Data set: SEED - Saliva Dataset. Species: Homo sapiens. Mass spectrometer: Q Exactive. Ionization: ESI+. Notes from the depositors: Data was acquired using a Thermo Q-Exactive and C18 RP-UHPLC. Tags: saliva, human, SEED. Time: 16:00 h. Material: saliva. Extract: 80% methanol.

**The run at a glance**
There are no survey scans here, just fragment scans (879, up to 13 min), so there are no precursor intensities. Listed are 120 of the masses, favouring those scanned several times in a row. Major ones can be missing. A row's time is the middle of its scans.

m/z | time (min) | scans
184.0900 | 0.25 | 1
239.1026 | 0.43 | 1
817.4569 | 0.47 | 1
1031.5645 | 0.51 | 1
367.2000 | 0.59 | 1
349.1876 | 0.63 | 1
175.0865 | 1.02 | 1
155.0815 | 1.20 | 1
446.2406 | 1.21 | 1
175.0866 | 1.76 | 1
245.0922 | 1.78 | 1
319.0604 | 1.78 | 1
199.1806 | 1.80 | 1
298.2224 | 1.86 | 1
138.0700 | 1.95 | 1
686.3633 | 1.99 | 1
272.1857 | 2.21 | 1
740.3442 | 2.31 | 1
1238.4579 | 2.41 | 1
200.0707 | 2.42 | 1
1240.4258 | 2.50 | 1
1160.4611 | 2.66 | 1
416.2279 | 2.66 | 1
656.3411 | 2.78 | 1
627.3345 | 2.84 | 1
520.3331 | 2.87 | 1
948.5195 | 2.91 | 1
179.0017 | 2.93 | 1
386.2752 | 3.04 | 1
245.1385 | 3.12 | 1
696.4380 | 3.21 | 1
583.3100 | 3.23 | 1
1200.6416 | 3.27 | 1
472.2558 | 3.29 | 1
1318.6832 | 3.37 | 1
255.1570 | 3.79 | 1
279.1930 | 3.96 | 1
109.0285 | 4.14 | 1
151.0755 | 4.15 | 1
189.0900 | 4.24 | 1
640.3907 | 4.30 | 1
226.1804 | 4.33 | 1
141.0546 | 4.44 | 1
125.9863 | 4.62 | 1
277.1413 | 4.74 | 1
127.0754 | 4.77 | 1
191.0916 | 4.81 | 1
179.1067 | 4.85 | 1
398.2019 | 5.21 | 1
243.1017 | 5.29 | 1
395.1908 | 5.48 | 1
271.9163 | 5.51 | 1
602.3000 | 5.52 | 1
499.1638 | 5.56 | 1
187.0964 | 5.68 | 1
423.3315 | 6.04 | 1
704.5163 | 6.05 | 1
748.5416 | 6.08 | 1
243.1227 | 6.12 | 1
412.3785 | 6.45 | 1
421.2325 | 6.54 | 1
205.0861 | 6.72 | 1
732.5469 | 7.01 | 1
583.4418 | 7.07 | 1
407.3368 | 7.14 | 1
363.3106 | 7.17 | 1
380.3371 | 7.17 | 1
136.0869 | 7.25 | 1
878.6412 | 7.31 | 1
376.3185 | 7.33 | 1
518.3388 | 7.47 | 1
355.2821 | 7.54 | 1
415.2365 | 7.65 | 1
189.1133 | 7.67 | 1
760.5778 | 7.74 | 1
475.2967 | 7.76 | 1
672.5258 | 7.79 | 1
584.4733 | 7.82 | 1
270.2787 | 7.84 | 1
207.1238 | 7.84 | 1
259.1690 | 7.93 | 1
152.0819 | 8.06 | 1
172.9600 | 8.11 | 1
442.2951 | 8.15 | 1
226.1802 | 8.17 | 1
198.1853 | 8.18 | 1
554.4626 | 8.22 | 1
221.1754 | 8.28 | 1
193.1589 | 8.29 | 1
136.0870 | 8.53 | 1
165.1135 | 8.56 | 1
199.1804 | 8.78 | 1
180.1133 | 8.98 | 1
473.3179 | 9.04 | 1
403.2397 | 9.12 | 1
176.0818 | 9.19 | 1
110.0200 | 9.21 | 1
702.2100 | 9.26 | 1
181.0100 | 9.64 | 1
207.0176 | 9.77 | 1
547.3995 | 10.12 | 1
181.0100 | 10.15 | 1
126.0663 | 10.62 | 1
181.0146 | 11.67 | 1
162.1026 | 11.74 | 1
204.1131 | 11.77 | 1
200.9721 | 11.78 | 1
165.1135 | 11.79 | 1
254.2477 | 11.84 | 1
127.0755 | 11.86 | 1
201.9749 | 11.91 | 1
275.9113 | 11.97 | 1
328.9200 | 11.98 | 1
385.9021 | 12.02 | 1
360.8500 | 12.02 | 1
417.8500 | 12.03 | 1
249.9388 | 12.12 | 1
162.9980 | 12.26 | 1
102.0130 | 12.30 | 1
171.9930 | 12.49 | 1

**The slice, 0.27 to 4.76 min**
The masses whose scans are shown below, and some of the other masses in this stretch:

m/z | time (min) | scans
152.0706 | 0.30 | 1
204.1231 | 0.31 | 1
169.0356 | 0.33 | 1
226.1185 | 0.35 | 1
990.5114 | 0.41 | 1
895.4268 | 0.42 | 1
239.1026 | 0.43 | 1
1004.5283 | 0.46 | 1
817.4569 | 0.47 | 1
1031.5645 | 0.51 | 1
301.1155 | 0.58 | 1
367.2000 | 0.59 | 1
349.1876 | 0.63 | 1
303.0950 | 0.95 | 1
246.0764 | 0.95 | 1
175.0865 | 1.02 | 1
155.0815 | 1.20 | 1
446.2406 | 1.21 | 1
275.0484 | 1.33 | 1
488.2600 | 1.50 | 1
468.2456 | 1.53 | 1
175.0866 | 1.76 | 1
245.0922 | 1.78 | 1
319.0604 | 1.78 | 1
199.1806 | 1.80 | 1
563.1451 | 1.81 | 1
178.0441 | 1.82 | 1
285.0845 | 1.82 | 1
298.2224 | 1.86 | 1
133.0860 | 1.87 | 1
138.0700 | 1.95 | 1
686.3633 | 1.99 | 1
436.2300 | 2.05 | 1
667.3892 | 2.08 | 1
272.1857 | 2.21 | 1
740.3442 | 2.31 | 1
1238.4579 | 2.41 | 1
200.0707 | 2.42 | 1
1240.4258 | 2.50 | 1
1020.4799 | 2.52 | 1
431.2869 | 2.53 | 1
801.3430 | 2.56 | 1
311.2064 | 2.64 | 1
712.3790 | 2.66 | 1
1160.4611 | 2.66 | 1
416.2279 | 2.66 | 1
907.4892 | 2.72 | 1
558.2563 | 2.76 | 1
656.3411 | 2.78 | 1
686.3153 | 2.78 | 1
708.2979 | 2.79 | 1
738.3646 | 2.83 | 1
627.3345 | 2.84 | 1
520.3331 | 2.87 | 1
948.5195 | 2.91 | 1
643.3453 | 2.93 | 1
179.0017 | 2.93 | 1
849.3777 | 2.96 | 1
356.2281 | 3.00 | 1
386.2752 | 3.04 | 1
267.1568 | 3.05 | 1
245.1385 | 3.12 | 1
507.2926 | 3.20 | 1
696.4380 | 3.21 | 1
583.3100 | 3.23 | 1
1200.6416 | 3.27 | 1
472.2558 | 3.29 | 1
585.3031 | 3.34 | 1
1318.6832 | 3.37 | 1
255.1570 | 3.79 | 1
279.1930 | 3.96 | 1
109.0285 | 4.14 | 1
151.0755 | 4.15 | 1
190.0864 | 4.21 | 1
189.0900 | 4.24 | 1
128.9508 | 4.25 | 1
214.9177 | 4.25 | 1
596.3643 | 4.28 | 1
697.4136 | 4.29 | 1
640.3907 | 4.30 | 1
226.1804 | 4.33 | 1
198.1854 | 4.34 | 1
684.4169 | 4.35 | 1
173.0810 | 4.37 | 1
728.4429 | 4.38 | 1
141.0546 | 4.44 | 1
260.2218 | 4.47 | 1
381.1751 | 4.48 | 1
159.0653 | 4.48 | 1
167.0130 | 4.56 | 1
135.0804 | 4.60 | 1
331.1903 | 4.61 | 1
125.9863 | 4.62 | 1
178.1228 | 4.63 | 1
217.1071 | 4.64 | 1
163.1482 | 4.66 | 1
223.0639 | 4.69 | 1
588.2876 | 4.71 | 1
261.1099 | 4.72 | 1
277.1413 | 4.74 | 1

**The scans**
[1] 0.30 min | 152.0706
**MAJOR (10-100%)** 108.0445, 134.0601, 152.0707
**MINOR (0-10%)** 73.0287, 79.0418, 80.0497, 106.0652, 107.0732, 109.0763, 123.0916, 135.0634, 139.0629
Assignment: Composition C8H10NO2+; not identified further. Confidence 1.00.
Annotated peaks:
- 73.0287 C3H5O2+
- 80.0497 C5H6N+
- 106.0652 C7H8N+
- 107.0732 C7H9N+•
- 108.0445 C6H6NO+
- 134.0601 C8H8NO+
- 152.0707 precursor

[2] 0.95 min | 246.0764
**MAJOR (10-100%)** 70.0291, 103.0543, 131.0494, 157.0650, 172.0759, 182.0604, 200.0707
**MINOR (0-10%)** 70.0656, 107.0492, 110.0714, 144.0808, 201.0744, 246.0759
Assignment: Tentatively 2-(2,5-dioxopyrrol-1-yl)-3-phenylpropanoic acid, O=C(O)C(Cc1ccccc1)N1C(=O)C=CC1=O (C13H11NO4, [M+H]+). Confidence 0.57.
Ranked candidates for C13H11NO4 [M+H]+:
- 57% 2-(2,5-dioxopyrrol-1-yl)-3-phenylpropanoic acid, O=C(O)C(Cc1ccccc1)N1C(=O)C=CC1=O
- 43% something else
Annotated peaks:
- 70.0291 C3H4NO+
- 103.0543 C8H7+
- 107.0492 C7H7O+
- 131.0494 C9H7O+
- 157.0650 C11H9O+
- 172.0759 C11H10NO+
- 182.0604 C12H8NO+
- 200.0707 C12H10NO2+
- 246.0759 precursor

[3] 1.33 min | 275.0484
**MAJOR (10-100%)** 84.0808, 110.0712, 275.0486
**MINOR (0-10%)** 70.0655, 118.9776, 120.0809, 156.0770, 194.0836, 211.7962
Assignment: Tentative composition C13H11N2O3S+.

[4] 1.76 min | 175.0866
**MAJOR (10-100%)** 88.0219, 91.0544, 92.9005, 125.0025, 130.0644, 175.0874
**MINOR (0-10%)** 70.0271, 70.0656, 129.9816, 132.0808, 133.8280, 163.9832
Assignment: Precursor loses CH3NO to 130.0644. Small ions: 132.0808 C9H10N+, 91.0544 C7H7+, 70.0656 C4H8N+. Ranked ion formulas (unconfirmed): C10H11N2O+ 0.49. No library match.

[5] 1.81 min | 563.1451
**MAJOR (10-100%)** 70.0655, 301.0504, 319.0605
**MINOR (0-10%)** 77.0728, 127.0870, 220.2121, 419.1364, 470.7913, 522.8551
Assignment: Small ions: 127.0870 C6H11N2O+, 70.0655 C4H8N+. Ranked ion formulas (unconfirmed): C32H23N2O8+ 0.28. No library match.

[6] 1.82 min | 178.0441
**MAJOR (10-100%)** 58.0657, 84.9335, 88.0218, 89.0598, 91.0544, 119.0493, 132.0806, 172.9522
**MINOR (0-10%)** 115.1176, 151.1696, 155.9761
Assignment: Small ions: 91.0544 C7H7+. Formula: undetermined. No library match.

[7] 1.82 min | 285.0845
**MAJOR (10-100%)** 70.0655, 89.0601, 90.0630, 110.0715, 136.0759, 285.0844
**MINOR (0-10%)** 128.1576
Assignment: [M+Na]+ of C13H14N2O4; a weak lead is O=C(O)CC1NC(=O)C(Cc2ccccc2)NC1=O or something close to it. Confidence 0.59. Likely class: Carboxylic acids and derivatives. This ion alone may not settle the call.
Annotated peaks:
- 70.0655 C4H8N+
- 89.0601 C4H9O2+
- 136.0759 C8H10NO+
- 285.0844 precursor

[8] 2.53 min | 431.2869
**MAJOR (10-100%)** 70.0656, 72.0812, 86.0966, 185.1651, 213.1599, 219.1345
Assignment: Ion C20H39N4O6+, likely [M+H]+ of C20H38N4O6; structure open. Confidence 0.99. Likely class: Polypeptides.
Annotated peaks:
- 70.0656 C4H8N+
- 72.0812 C4H10N+
- 86.0966 C5H12N+
- 185.1651 C10H21N2O+
- 213.1599 C11H21N2O2+
- 219.1345 C9H19N2O4+

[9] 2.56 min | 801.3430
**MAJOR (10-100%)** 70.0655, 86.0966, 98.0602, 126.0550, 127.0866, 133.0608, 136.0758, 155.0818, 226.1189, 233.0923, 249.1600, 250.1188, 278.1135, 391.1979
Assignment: Composition C36H49N8O13+; not identified further. Confidence 0.98. Likely class: Polypeptides.
Annotated peaks:
- 70.0655 C4H8N+
- 86.0966 C5H12N+
- 98.0602 C5H8NO+
- 126.0550 C6H8NO2+
- 127.0866 C6H11N2O+
- 133.0608 C4H9N2O3+
- 136.0758 C8H10NO+
- 155.0818 C7H11N2O2+
- 226.1189 C10H16N3O3+
- 233.0923 C12H13N2O3+
- 249.1600 C14H21N2O2+
- 250.1188 C12H16N3O3+
- 278.1135 C13H16N3O4+

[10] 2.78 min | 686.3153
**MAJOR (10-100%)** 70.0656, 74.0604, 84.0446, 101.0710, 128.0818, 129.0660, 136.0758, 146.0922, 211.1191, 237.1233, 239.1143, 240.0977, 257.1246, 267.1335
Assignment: Ion C32H44N7O10+, likely [M+H]+ of C32H43N7O10; structure open. Confidence 1.00. Likely class: Polypeptides.
Ranked candidates for C32H43N7O10 [M+H]+:
- 21% CC(O)C(NC(=O)C(Cc1ccc(O)cc1)NC(=O)C(CCC(N)=O)NC(=O)C(N)CCC(N)=O)C(=O)NC(Cc1ccccc1)C(=O)O (in silico)
- 79% something else
Annotated peaks:
- 70.0656 C4H8N+
- 74.0604 C3H8NO+
- 84.0446 C4H6NO+
- 101.0710 C4H9N2O+
- 128.0818 C5H10N3O+
- 129.0660 C5H9N2O2+
- 136.0758 C8H10NO+
- 146.0922 C5H12N3O2+
- 211.1191 C9H15N4O2+
- 237.1233 C12H17N2O3+
- 239.1143 C10H15N4O3+
- 240.0977 C10H14N3O4+
- 257.1246 C10H17N4O4+
- 267.1335 C13H19N2O4+

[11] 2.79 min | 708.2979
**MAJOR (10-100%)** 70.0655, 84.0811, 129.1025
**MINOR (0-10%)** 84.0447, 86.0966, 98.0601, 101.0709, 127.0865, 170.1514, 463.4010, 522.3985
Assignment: Comes out with scan 10, and the two masses fit one molecule, C32H43N7O10, as [M+H]+ there and [M+Na]+ here. The ion is then C32H43N7NaO10+.
Annotated peaks:
- 70.0655 C4H8N+
- 84.0447 C4H6NO+
- 84.0811 C5H10N+
- 86.0966 C5H12N+
- 98.0601 C5H8NO+
- 101.0709 C4H9N2O+
- 127.0865 C6H11N2O+
- 129.1025 C6H13N2O+

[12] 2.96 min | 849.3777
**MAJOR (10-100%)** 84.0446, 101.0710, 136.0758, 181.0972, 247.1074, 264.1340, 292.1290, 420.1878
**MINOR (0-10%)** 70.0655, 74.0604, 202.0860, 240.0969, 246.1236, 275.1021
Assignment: Composition C41H53N8O12+; not identified further. Confidence 0.97. Likely class: Polypeptides.
Annotated peaks:
- 70.0655 C4H8N+
- 74.0604 C3H8NO+
- 84.0446 C4H6NO+
- 101.0710 C4H9N2O+
- 136.0758 C8H10NO+
- 181.0972 C9H13N2O2+
- 202.0860 C12H12NO2+
- 246.1236 C13H16N3O2+
- 247.1074 C13H15N2O3+
- 264.1340 C13H18N3O3+
- 275.1021 C14H15N2O4+
- 292.1290 C14H18N3O4+

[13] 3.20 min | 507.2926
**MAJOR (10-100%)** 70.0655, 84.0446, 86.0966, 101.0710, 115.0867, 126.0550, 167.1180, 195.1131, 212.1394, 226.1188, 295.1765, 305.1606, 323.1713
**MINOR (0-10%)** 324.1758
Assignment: Ion C24H39N6O6+, likely [M+H]+ of C24H38N6O6; structure open. Confidence 1.00. Likely class: Carboxylic acids and derivatives.
Annotated peaks:
- 70.0655 C4H8N+
- 84.0446 C4H6NO+
- 86.0966 C5H12N+
- 101.0710 C4H9N2O+
- 115.0867 C5H11N2O+
- 126.0550 C6H8NO2+
- 167.1180 C9H15N2O+
- 195.1131 C10H15N2O2+
- 212.1394 C10H18N3O2+
- 226.1188 C10H16N3O3+
- 295.1765 C14H23N4O3+
- 305.1606 C15H21N4O3+
- 323.1713 C15H23N4O4+

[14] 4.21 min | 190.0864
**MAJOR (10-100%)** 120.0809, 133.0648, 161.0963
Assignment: Composition C11H12NO2+; not identified further. Confidence 1.00. Likely class: Carboxylic acids and derivatives.
Annotated peaks:
- 120.0809 C8H10N+
- 133.0648 C9H9O+

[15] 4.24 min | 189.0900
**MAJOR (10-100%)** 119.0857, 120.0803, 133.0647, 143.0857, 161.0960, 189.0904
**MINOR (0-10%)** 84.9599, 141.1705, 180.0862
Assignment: Precursor loses CO to 161.0960, CH2O2 to 143.0857. Small ions: 143.0857 C11H11+, 120.0803 C8H10N+, 119.0857 C9H11+. Formula: undetermined. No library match.

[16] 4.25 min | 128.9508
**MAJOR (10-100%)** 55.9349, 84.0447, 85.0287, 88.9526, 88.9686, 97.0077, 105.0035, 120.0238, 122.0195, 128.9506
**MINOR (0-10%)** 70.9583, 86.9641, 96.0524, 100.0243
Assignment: Reads as inorganic or metal-containing ion. Confidence 0.80.

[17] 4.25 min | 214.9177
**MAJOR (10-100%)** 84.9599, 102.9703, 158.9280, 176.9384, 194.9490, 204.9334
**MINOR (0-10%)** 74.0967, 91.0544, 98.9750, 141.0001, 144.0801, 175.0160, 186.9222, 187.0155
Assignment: Reads as inorganic or metal-containing ion. Confidence 0.80.

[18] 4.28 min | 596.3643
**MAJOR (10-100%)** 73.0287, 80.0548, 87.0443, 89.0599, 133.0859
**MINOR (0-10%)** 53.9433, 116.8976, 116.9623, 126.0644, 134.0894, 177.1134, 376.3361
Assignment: Tentative composition C28H54NO12+. Confidence 0.64.
Ranked candidates for C28H50O12 [M+NH4]+:
- 37% OCCOCCOCCOCCOCCOCCOCCOCCOCCOCCOCCOc1ccccc1
- 63% something else
Annotated peaks:
- 73.0287 C3H5O2+
- 87.0443 C4H7O2+
- 89.0599 C4H9O2+
- 133.0859 C6H13O3+

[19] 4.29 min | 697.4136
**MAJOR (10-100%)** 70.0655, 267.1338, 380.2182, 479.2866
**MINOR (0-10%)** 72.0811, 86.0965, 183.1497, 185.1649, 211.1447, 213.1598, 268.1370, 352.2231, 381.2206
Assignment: Small ions: 86.0965 C5H12N+, 72.0811 C4H10N+, 70.0655 C4H8N+. Formula: undetermined. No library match.

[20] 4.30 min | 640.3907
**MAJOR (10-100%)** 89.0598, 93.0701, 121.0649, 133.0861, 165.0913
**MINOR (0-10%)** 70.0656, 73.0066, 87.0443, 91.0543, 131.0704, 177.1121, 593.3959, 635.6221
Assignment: Likely OCCOCCOCCOCCOCCOCCOCCOCCOCCOCCOCCOCCOc1ccccc1 (C30H54O13, [M+NH4]+). Confidence 0.74. Likely class: Phenol ethers.
Ranked candidates for C30H54O13 [M+NH4]+:
- 74% OCCOCCOCCOCCOCCOCCOCCOCCOCCOCCOCCOCCOc1ccccc1
- 26% something else
Annotated peaks:
- 87.0443 C4H7O2+
- 89.0598 C4H9O2+ (*CCOCCO)
- 93.0701 C7H9+
- 121.0649 C8H9O+ (*CCOc1ccccc1)
- 131.0704 C6H11O3+
- 133.0861 C6H13O3+ (*CCOCCOCCO)
- 165.0913 C10H13O2+ (*CCOCCOc1ccccc1)
- 177.1121 C8H17O4+ (*CCOCCOCCOCCO)

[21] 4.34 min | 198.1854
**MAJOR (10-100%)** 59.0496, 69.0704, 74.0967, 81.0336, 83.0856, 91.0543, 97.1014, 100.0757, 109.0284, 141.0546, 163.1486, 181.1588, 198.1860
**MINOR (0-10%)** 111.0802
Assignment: Ion C12H24NO+, likely [M+H]+ of C12H23NO; structure open. Confidence 0.82.
Annotated peaks:
- 59.0496 C3H7O+
- 69.0704 C5H9+
- 74.0967 C4H12N+
- 81.0336 C5H5O+
- 83.0856 C6H11+
- 91.0543 C7H7+
- 97.1014 C7H13+
- 100.0757 C5H10NO+
- 111.0802 C7H11O+
- 163.1486 C12H19+
- 181.1588 C12H21O+
- 198.1860 precursor

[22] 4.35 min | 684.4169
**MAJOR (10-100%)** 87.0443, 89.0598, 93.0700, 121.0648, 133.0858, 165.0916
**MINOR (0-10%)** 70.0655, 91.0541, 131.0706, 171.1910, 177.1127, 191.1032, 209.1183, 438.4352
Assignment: Tentatively OCCOCCOCCOCCOCCOCCOCCOCCOCCOCCOCCOCCOCCOc1ccccc1 (C32H58O14, [M+NH4]+). Confidence 0.60. Likely class: Phenol ethers.
Ranked candidates for C32H58O14 [M+NH4]+:
- 60% OCCOCCOCCOCCOCCOCCOCCOCCOCCOCCOCCOCCOCCOc1ccccc1
- 40% something else
Annotated peaks:
- 87.0443 C4H7O2+
- 89.0598 C4H9O2+
- 91.0541 C7H7+
- 93.0700 C7H9+
- 121.0648 C8H9O+
- 131.0706 C6H11O3+
- 133.0858 C6H13O3+
- 165.0916 C10H13O2+
- 177.1127 C8H17O4+
- 209.1183 C12H17O3+

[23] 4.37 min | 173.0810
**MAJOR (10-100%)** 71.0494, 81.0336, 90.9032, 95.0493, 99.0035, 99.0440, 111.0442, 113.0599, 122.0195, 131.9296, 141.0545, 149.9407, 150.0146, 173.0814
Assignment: Tentative composition C8H13O4+.

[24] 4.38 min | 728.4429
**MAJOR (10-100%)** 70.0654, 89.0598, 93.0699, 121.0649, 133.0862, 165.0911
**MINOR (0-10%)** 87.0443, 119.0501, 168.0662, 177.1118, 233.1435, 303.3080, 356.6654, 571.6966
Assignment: Composition C34H66NO15+; not identified further. Confidence 0.96. Likely class: Phenol ethers.
Annotated peaks:
- 87.0443 C4H7O2+
- 89.0598 C4H9O2+
- 93.0699 C7H9+
- 119.0501 C8H7O+
- 121.0649 C8H9O+
- 133.0862 C6H13O3+
- 165.0911 C10H13O2+
- 168.0662 C8H10NO3+
- 177.1118 C8H17O4+

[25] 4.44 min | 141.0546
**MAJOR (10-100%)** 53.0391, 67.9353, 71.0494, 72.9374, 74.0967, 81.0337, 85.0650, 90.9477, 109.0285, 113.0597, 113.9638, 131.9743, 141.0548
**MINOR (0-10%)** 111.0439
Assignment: Ion C7H9O3+, likely [M+H]+ of C7H8O3; structure open. Confidence 0.81.
Annotated peaks:
- 53.0391 C4H5+
- 71.0494 C4H7O+
- 81.0337 C5H5O+
- 85.0650 C5H9O+
- 109.0285 C6H5O2+
- 111.0439 C6H7O2+
- 113.0597 C6H9O2+
- 141.0548 precursor

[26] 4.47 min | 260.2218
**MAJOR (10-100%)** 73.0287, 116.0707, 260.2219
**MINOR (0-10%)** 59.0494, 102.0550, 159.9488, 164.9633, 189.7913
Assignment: Likely CCCCCCCCCCNC(C(=O)O)C(C)O or a close isomer (C14H29NO3, [M+H]+). Confidence 0.71.
Ranked candidates for C14H29NO3 [M+H]+:
- 40% CCCCCCCCCCNC(C(=O)O)C(C)O
- 4% CCCCCCCCC(C)NC(C(=O)O)C(C)O
- 56% something else
Annotated peaks:
- 59.0494 C3H7O+
- 73.0287 C3H5O2+
- 102.0550 C4H8NO2+
- 116.0707 C5H10NO2+
- 260.2219 precursor

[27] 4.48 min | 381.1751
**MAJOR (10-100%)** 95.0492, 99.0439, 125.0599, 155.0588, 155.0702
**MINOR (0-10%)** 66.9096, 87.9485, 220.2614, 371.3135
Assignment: Ion C16H29O10+, likely [M+H]+ of C16H28O10; structure open. Confidence 0.86.
Annotated peaks:
- 95.0492 C6H7O+
- 99.0439 C5H7O2+
- 125.0599 C7H9O2+
- 155.0702 C8H11O3+

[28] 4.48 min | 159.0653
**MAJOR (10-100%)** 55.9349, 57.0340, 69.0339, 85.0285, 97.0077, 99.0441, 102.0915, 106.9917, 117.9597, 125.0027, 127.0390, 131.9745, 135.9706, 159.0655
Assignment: Tentative composition C7H11O4+.

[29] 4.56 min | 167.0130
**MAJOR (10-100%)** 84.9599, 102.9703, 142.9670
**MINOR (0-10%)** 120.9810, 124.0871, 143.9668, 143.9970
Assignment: Probably not a sample metabolite as such: calcium adduct ion, CaC5H7N2O2+. Confidence 0.86.

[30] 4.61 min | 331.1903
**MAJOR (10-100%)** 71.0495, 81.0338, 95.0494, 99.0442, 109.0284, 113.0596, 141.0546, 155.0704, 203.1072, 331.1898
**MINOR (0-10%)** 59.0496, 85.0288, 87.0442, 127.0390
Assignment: Composition C20H27O4+; not identified further. Confidence 1.00.
Annotated peaks:
- 59.0496 C3H7O+
- 71.0495 C4H7O+
- 81.0338 C5H5O+
- 85.0288 C4H5O2+
- 87.0442 C4H7O2+
- 95.0494 C6H7O+
- 99.0442 C5H7O2+
- 109.0284 C6H5O2+
- 113.0596 C6H9O2+
- 127.0390 C6H7O3+
- 141.0546 C7H9O3+
- 155.0704 C8H11O3+
- 203.1072 C13H15O2+
- 331.1898 precursor

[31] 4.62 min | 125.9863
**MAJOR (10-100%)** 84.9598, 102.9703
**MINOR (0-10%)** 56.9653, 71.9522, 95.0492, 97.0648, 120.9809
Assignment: Probably not a sample metabolite as such: calcium adduct ion, CaC3H4NO2+. Confidence 0.65.

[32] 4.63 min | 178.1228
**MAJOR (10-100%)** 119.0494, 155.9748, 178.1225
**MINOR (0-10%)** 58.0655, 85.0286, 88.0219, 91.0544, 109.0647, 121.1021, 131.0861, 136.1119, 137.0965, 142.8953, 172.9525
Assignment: Ion C11H16NO+, likely [M+H]+ of C11H15NO; structure open. Confidence 0.85.
Annotated peaks:
- 58.0655 C3H8N+
- 91.0544 C7H7+
- 109.0647 C7H9O+
- 119.0494 C8H7O+
- 121.1021 C9H13+
- 131.0861 C10H11+
- 136.1119 C9H14N+
- 137.0965 C9H13O+
- 178.1225 precursor

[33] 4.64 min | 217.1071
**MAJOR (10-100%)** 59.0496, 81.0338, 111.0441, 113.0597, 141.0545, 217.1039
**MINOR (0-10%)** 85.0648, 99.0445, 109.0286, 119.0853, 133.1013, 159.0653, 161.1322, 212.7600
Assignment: Ion C10H17O5+, likely [M+H]+ of C10H16O5; structure open. Confidence 0.81.
Annotated peaks:
- 59.0496 C3H7O+
- 81.0338 C5H5O+
- 85.0648 C5H9O+
- 99.0445 C5H7O2+
- 109.0286 C6H5O2+
- 111.0441 C6H7O2+
- 113.0597 C6H9O2+
- 119.0853 C9H11+
- 141.0545 C7H9O3+
- 159.0653 C7H11O4+

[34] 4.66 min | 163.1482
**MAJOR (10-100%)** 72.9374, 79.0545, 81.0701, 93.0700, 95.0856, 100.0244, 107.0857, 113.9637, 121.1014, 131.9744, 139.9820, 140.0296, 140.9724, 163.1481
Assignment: Composition C12H19+; not identified further.

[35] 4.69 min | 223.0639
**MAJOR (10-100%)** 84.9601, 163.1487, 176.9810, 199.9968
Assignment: Reads as inorganic or metal-containing ion. A better scan would help confirm this. Confidence 0.76.

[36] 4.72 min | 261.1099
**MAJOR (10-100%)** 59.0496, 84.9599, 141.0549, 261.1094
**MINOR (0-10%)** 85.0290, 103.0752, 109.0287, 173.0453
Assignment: Small ions: 141.0549 C7H9O3+, 109.0287 C6H5O2+, 103.0752 C5H11O2+, 85.0290 C4H5O2+, 59.0496 C3H7O+. Formula: undetermined. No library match.

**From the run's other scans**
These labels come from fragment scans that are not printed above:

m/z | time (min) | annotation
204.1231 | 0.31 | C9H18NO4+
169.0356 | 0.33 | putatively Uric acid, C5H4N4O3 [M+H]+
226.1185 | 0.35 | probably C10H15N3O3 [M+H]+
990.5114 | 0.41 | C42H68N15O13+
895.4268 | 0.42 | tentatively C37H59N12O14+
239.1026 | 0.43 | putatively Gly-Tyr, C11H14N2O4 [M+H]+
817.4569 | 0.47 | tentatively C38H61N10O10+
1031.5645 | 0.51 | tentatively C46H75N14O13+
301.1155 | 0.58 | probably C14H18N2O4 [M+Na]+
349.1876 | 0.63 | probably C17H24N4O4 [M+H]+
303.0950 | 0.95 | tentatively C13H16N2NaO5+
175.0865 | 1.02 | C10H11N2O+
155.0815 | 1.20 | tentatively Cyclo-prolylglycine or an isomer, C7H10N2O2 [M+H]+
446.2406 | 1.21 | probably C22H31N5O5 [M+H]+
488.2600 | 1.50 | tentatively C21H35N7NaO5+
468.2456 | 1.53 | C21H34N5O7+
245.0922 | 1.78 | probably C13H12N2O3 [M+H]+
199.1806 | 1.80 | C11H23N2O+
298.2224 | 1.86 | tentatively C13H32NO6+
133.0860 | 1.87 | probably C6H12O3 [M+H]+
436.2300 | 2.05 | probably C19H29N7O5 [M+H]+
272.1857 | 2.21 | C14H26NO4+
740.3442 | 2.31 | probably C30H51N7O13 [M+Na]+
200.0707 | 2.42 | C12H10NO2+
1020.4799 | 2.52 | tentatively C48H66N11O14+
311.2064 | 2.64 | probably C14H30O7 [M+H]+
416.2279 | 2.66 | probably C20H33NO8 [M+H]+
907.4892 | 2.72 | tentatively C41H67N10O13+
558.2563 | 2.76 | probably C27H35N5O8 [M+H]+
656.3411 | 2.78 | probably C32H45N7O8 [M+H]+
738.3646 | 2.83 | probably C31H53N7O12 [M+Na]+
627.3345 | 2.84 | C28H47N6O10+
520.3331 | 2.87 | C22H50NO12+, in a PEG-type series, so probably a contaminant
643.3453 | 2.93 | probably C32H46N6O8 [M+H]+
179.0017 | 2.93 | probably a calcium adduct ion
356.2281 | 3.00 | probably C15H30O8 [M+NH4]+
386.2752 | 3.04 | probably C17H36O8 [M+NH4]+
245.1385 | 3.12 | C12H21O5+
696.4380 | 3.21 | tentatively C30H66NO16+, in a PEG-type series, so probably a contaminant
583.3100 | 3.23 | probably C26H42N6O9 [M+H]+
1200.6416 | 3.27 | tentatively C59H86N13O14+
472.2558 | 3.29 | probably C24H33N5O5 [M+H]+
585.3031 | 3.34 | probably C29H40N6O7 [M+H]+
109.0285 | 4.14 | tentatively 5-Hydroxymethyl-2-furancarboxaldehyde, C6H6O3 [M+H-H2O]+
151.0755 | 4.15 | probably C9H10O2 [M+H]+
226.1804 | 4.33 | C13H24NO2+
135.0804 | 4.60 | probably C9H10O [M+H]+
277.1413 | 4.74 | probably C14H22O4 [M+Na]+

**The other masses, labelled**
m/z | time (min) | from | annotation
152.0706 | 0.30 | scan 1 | C8H10NO2+
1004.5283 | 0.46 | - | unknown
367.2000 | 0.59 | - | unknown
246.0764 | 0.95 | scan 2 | tentatively 2-(2,5-dioxopyrrol-1-yl)-3-phenylpropanoic acid, C13H11NO4 [M+H]+
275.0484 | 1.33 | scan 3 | tentatively C13H11N2O3S+
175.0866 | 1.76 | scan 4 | unknown
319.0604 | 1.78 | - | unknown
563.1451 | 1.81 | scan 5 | unknown
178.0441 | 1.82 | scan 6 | unknown
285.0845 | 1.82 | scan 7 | tentatively O=C(O)CC1NC(=O)C(Cc2ccccc2)NC1=O or an isomer, C13H14N2O4 [M+Na]+
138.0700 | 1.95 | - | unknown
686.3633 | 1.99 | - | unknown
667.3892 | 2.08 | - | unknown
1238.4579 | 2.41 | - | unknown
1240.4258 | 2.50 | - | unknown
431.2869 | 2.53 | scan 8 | probably C20H38N4O6 [M+H]+
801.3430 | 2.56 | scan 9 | C36H49N8O13+
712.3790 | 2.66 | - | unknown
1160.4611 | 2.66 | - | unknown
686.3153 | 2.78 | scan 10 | probably C32H43N7O10 [M+H]+
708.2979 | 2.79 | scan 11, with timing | probably [M+Na]+ of the molecule that gives 686.3153 (C32H43N7O10)
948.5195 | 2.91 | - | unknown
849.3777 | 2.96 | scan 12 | C41H53N8O12+
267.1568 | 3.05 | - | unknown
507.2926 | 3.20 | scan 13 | probably C24H38N6O6 [M+H]+
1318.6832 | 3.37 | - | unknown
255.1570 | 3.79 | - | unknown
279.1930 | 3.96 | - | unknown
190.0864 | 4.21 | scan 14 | C11H12NO2+
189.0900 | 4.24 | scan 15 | unknown
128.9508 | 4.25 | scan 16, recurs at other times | probably an inorganic or metal-containing ion (perhaps background, or a peak's tail)
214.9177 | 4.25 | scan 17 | probably an inorganic or metal-containing ion
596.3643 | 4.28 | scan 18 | tentatively C28H54NO12+
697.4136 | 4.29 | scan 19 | unknown
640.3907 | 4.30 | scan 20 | likely OCCOCCOCCOCCOCCOCCOCCOCCOCCOCCOCCOCCOc1ccccc1, C30H54O13 [M+NH4]+, usually a lab contaminant
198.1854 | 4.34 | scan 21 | probably C12H23NO [M+H]+
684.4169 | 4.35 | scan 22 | tentatively OCCOCCOCCOCCOCCOCCOCCOCCOCCOCCOCCOCCOCCOc1ccccc1, C32H58O14 [M+NH4]+, usually a lab contaminant
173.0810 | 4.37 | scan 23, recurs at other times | tentatively C8H13O4+ (perhaps background, or a peak's tail)
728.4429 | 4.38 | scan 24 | C34H66NO15+
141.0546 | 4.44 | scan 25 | probably C7H8O3 [M+H]+
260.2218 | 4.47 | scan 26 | likely CCCCCCCCCCNC(C(=O)O)C(C)O or an isomer, C14H29NO3 [M+H]+
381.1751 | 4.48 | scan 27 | probably C16H28O10 [M+H]+
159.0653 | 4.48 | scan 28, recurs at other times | tentatively C7H11O4+ (perhaps background, or a peak's tail)
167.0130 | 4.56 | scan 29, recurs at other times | probably a calcium adduct ion (perhaps background, or a peak's tail)
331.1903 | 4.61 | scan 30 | C20H27O4+
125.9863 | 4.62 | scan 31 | probably a calcium adduct ion
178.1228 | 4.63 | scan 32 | probably C11H15NO [M+H]+
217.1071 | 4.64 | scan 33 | probably C10H16O5 [M+H]+
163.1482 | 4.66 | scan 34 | probably C12H19+
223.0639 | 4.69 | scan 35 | probably an inorganic or metal-containing ion
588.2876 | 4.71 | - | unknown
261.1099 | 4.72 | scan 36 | unknown

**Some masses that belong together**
- At 2.78 min, 2 masses probably come from one molecule, C32H43N7O10: 686.3153 [M+H]+ and 708.2979 [M+Na]+.